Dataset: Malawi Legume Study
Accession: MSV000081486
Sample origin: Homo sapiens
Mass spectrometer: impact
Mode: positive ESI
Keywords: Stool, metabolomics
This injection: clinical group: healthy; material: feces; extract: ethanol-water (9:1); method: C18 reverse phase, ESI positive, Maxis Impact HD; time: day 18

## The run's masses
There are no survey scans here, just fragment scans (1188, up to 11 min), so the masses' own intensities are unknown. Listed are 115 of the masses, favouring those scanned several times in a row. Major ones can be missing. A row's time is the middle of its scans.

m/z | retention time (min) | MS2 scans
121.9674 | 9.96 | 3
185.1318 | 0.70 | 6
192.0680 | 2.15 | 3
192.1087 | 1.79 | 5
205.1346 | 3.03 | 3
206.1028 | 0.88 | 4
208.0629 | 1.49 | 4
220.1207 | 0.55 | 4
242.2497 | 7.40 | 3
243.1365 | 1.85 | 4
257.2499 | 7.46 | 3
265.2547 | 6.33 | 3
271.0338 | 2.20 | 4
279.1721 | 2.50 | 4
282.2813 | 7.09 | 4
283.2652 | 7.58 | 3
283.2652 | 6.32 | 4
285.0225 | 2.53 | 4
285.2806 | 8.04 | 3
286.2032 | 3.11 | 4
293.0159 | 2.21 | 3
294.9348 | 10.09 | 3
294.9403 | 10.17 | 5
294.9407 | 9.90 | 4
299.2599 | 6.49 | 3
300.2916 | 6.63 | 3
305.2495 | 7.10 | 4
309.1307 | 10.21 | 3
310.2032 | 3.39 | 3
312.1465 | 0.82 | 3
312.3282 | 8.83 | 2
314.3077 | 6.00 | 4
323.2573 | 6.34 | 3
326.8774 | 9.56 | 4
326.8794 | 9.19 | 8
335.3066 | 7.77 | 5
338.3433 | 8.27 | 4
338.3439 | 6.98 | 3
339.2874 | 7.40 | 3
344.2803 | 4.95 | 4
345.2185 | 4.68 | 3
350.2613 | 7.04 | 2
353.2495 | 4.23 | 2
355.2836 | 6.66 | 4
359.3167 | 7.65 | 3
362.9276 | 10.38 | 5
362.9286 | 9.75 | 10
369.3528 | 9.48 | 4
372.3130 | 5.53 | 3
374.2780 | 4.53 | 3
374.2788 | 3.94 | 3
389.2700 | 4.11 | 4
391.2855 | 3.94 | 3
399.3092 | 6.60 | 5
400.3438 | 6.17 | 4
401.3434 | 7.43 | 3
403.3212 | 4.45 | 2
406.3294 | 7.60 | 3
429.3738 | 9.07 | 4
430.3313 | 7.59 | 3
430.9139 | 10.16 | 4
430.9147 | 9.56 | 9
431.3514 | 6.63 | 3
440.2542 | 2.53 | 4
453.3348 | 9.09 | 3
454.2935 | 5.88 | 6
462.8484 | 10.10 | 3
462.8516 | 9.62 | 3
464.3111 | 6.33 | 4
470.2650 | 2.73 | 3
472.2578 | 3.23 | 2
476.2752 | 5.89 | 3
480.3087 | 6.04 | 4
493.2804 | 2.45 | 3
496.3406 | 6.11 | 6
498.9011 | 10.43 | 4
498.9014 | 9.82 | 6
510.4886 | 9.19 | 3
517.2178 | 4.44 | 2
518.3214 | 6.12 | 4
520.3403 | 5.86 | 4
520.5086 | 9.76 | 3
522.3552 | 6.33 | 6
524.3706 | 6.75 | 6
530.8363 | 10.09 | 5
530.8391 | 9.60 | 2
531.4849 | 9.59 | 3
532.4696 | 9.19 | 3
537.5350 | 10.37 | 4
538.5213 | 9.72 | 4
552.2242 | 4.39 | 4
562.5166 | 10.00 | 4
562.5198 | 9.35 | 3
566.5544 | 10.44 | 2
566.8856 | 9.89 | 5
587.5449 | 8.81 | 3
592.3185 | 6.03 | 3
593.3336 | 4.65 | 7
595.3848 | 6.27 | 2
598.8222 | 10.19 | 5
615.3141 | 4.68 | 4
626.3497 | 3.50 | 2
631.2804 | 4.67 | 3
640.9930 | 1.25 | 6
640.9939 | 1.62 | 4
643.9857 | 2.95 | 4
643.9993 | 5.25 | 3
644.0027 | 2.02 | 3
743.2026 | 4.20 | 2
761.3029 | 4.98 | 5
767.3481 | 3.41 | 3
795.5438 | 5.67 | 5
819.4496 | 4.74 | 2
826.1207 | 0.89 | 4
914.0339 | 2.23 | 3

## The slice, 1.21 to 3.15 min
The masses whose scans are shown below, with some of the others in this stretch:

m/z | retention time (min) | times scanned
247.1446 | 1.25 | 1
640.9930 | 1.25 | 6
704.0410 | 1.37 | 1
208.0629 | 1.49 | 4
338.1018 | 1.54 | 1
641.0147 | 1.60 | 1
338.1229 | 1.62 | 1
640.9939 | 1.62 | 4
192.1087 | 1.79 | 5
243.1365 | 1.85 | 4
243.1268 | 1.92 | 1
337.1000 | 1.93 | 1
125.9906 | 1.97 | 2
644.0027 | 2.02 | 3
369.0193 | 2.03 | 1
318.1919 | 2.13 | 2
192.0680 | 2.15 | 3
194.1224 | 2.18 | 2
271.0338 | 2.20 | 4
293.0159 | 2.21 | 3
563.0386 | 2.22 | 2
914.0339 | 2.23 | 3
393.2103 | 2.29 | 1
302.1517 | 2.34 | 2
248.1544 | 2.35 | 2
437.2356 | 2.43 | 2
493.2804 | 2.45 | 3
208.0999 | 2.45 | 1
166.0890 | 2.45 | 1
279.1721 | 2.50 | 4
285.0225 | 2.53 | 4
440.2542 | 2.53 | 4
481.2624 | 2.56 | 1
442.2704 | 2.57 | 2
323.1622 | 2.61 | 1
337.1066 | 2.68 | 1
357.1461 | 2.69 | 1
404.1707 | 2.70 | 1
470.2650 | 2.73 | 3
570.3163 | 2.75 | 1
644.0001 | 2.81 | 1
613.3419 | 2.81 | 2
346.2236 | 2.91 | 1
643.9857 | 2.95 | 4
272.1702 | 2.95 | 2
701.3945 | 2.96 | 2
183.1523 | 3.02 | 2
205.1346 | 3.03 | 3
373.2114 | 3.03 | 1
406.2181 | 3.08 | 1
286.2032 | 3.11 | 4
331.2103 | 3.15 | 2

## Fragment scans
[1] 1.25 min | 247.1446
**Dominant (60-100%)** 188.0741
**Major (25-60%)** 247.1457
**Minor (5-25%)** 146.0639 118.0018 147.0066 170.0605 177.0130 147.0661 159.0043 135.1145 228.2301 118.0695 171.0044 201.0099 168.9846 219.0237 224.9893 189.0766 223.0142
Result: Ion formula C14H19N2O2+; adduct and structure open. Some main peaks are unassigned, so the spectrum may be mixed.

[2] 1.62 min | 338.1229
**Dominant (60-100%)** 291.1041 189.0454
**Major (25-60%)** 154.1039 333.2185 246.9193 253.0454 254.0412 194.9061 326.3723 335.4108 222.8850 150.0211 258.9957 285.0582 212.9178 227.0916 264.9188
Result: Tentative composition C16H20NO7+. This scan alone may not settle the call.

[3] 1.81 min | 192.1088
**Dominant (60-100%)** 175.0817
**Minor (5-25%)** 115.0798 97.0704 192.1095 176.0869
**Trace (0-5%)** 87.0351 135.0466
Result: Neutral losses: NH3 to 175.0817.

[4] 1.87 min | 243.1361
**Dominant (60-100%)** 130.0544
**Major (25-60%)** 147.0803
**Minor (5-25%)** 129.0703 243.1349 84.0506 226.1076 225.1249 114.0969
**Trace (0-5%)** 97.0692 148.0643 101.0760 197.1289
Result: Ion formula C11H19N2O4+; adduct and structure open. This scan alone may not settle the call. Some main peaks are unassigned, so the spectrum may be mixed.

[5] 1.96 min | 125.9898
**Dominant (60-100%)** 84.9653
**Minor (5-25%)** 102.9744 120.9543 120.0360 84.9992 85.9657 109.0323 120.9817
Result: Likely inorganic or metal-containing ion. Confidence 0.80.

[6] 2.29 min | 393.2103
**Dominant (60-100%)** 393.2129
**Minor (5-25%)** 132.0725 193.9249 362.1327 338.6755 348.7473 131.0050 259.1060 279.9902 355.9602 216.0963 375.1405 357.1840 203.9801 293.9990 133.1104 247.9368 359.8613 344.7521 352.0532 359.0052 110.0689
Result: Ion formula C16H34NaO9+; adduct and structure open. This ion alone may not settle the call.

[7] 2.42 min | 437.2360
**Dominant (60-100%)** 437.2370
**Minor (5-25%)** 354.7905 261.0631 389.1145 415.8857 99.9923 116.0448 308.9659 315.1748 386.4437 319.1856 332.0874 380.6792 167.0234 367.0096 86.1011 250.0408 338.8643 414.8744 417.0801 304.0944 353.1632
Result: Ion formula C18H38NaO10+; adduct and structure open. This ion alone may not settle the call.

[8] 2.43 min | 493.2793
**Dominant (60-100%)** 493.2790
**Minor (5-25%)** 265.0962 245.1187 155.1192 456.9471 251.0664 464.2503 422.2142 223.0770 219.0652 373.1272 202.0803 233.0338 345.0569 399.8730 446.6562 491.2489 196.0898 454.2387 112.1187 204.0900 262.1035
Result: Ion formula C28H37N4O4+; adduct and structure open. This scan alone may not settle the call.

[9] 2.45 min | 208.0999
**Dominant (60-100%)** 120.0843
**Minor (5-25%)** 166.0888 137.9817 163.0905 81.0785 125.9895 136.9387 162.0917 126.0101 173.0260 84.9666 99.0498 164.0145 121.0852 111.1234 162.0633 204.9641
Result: Ion C8H18NO3S+, likely [M+H]+ of C8H17NO3S; structure open. Confidence 0.70.
Peaks:
166.0888 = C6H16NO2S+ (loss of C2H2O)
120.0843 = C5H14NS+ (loss of C3H4O3)

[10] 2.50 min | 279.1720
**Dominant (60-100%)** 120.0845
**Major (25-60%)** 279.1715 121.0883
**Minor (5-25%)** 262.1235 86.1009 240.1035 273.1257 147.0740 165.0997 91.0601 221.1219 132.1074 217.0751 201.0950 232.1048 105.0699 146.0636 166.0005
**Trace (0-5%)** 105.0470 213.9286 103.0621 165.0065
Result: Ion C15H23N2O3+, likely [M+H]+ of C15H22N2O3; structure open. Some main peaks are unassigned, so the spectrum may be mixed.

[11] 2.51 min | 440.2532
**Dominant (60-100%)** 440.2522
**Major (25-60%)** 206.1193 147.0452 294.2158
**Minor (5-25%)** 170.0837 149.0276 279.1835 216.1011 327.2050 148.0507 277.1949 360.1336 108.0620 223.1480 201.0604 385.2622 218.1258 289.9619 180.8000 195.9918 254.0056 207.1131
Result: Ion C25H34N3O4+, likely [M+H]+ of C25H33N3O4; structure open. Confidence 0.80.
Chance of each structure for C25H33N3O4 [M+H]+:
O=C(C=Cc1ccc(O)cc1)NCCCCNCCCNC(=O)CCc1ccc(O)cc1 (in silico) (20%)
something else (80%)
Peaks:
440.2522 = C25H34N3O4+ (precursor)
327.2050 = C20H27N2O2+
294.2158 = C16H28N3O2+
277.1949 = C21H25+
223.1480 = C17H19+
216.1011 = C13H14NO2+
207.1131 = C11H15N2O2+
206.1193 = C12H16NO2+
147.0452 = C9H7O2+

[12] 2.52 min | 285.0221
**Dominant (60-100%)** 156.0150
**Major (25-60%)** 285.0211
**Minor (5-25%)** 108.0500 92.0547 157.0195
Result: Ion formula C10H10ClN4O2S+; adduct and structure open. This scan alone may not settle the call. Some main peaks are unassigned, so the spectrum may be mixed.

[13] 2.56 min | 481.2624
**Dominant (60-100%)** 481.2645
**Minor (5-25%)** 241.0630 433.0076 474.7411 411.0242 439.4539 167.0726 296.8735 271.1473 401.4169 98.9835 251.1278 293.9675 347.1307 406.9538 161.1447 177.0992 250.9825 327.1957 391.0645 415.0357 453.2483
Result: Tentative composition C20H42NaO11+. This ion alone may not settle the call.

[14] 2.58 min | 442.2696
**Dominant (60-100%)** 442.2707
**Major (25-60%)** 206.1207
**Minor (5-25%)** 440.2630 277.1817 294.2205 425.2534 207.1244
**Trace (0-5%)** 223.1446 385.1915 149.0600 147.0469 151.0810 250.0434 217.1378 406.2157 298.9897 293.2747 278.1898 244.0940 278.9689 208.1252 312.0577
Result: Tentative composition C25H36N3O4+. This scan alone may not settle the call.

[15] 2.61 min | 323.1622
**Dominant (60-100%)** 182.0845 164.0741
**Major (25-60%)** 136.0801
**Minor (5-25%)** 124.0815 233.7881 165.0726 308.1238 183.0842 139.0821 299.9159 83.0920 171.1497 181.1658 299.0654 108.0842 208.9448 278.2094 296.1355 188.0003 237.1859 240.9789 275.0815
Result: Tentative composition C16H23N2O5+. This scan alone may not settle the call. Some main peaks are unassigned, so the spectrum may be mixed.

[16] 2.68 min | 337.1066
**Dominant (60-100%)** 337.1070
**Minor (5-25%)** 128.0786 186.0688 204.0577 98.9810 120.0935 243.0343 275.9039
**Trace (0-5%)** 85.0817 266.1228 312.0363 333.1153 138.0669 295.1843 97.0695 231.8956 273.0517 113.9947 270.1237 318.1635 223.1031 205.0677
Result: Tentative composition C18H18NaO5+. This ion alone may not settle the call.

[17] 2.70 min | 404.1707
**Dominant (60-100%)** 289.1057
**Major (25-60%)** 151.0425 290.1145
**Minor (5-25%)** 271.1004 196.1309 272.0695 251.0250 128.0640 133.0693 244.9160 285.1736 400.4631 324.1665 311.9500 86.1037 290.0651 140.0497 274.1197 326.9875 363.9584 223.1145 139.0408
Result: Tentative composition C21H26NO7+. Confidence 0.57.
Peaks:
290.0651 = C14H12NO6+
289.1057 = C16H17O5+
272.0695 = C18H10NO2+
140.0497 = C10H6N+

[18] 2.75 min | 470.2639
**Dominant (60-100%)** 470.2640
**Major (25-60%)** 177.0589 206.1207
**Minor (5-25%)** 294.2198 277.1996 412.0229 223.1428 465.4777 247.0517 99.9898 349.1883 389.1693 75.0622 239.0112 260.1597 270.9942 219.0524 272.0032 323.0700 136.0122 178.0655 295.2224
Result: Ion formula C26H36N3O5+; adduct and structure open. This scan alone may not settle the call.

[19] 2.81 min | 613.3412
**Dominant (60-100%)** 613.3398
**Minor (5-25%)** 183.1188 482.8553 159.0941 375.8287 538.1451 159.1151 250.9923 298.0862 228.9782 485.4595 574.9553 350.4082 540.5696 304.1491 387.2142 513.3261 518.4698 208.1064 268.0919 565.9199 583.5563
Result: Tentative composition C26H54NaO14+. This ion alone may not settle the call.

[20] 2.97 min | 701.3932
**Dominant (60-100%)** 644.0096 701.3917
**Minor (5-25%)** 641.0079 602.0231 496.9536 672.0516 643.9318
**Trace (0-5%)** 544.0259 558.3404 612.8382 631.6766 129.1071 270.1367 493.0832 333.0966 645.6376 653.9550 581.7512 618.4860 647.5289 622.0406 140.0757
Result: Tentative composition C30H62NaO16+. This ion alone may not settle the call. Some main peaks are unassigned, so the spectrum may be mixed.

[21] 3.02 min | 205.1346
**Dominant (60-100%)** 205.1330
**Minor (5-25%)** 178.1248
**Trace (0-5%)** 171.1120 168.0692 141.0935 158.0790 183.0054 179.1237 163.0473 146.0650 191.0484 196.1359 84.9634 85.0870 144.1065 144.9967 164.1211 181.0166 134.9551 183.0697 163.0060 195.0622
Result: Tentative composition C12H17N2O+. This scan alone may not settle the call.

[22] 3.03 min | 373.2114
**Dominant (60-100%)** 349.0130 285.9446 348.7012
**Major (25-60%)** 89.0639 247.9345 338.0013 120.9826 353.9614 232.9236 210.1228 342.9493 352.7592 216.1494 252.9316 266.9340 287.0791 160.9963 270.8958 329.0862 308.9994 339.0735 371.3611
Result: Tentative composition C19H30N2NaO4+. This ion alone may not settle the call. Some main peaks are unassigned, so the spectrum may be mixed.

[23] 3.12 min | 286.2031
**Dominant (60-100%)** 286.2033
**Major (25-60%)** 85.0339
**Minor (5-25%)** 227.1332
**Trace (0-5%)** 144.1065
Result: Ion formula C15H28NO4+; adduct and structure open. This scan alone may not settle the call.

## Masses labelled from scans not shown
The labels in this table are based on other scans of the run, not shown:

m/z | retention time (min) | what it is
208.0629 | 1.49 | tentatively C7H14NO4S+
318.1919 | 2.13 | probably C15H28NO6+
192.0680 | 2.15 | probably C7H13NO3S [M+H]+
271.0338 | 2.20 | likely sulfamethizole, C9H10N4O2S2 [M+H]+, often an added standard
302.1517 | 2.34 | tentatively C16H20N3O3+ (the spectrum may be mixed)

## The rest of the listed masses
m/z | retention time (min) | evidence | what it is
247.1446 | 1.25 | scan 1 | probably C14H19N2O2+ (the spectrum may be mixed)
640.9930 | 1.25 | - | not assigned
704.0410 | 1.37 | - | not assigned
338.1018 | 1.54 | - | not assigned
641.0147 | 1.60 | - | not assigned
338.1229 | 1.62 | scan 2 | tentatively C16H20NO7+
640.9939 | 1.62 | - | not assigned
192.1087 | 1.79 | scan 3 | not assigned
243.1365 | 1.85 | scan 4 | probably C11H19N2O4+ (the spectrum may be mixed)
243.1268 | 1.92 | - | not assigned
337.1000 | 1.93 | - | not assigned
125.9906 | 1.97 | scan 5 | probably an inorganic or metal-containing ion
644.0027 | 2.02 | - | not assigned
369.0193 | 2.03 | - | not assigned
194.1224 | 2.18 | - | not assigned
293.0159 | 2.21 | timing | probably [M+Na]+ of the molecule that gives 271.0338 (likely sulfamethizole), often an added standard
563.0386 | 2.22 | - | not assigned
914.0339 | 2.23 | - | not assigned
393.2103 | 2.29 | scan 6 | probably C16H34NaO9+
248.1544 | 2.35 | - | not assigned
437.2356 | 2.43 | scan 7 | probably C18H38NaO10+
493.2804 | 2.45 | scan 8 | probably C28H37N4O4+
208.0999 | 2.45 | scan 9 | probably C8H17NO3S [M+H]+
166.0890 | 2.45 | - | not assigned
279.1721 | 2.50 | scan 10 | probably C15H22N2O3 [M+H]+ (the spectrum may be mixed)
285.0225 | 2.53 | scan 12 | probably C10H10ClN4O2S+ (the spectrum may be mixed)
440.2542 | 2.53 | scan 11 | probably C25H33N3O4 [M+H]+
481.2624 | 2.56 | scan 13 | tentatively C20H42NaO11+
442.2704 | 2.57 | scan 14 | tentatively C25H36N3O4+
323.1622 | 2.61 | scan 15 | tentatively C16H23N2O5+ (the spectrum may be mixed)
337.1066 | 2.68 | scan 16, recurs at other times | tentatively C18H18NaO5+ (perhaps background, or a peak's tail)
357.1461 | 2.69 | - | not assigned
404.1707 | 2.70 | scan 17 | tentatively C21H26NO7+
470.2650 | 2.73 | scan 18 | probably C26H36N3O5+
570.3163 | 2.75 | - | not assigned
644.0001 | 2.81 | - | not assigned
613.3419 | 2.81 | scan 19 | tentatively C26H54NaO14+
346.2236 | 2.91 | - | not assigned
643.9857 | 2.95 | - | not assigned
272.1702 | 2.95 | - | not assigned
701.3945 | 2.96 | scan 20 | tentatively C30H62NaO16+ (the spectrum may be mixed)
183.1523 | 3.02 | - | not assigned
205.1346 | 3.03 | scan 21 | tentatively C12H17N2O+
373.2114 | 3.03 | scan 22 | tentatively C19H30N2NaO4+ (the spectrum may be mixed)
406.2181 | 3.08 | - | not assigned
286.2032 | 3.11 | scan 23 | probably C15H28NO4+
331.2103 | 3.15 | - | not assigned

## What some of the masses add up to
- At 2.20 min, 2 masses probably come from one molecule, likely sulfamethizole (C9H10N4O2S2), often an added standard: 271.0338 [M+H]+ and 293.0159 [M+Na]+.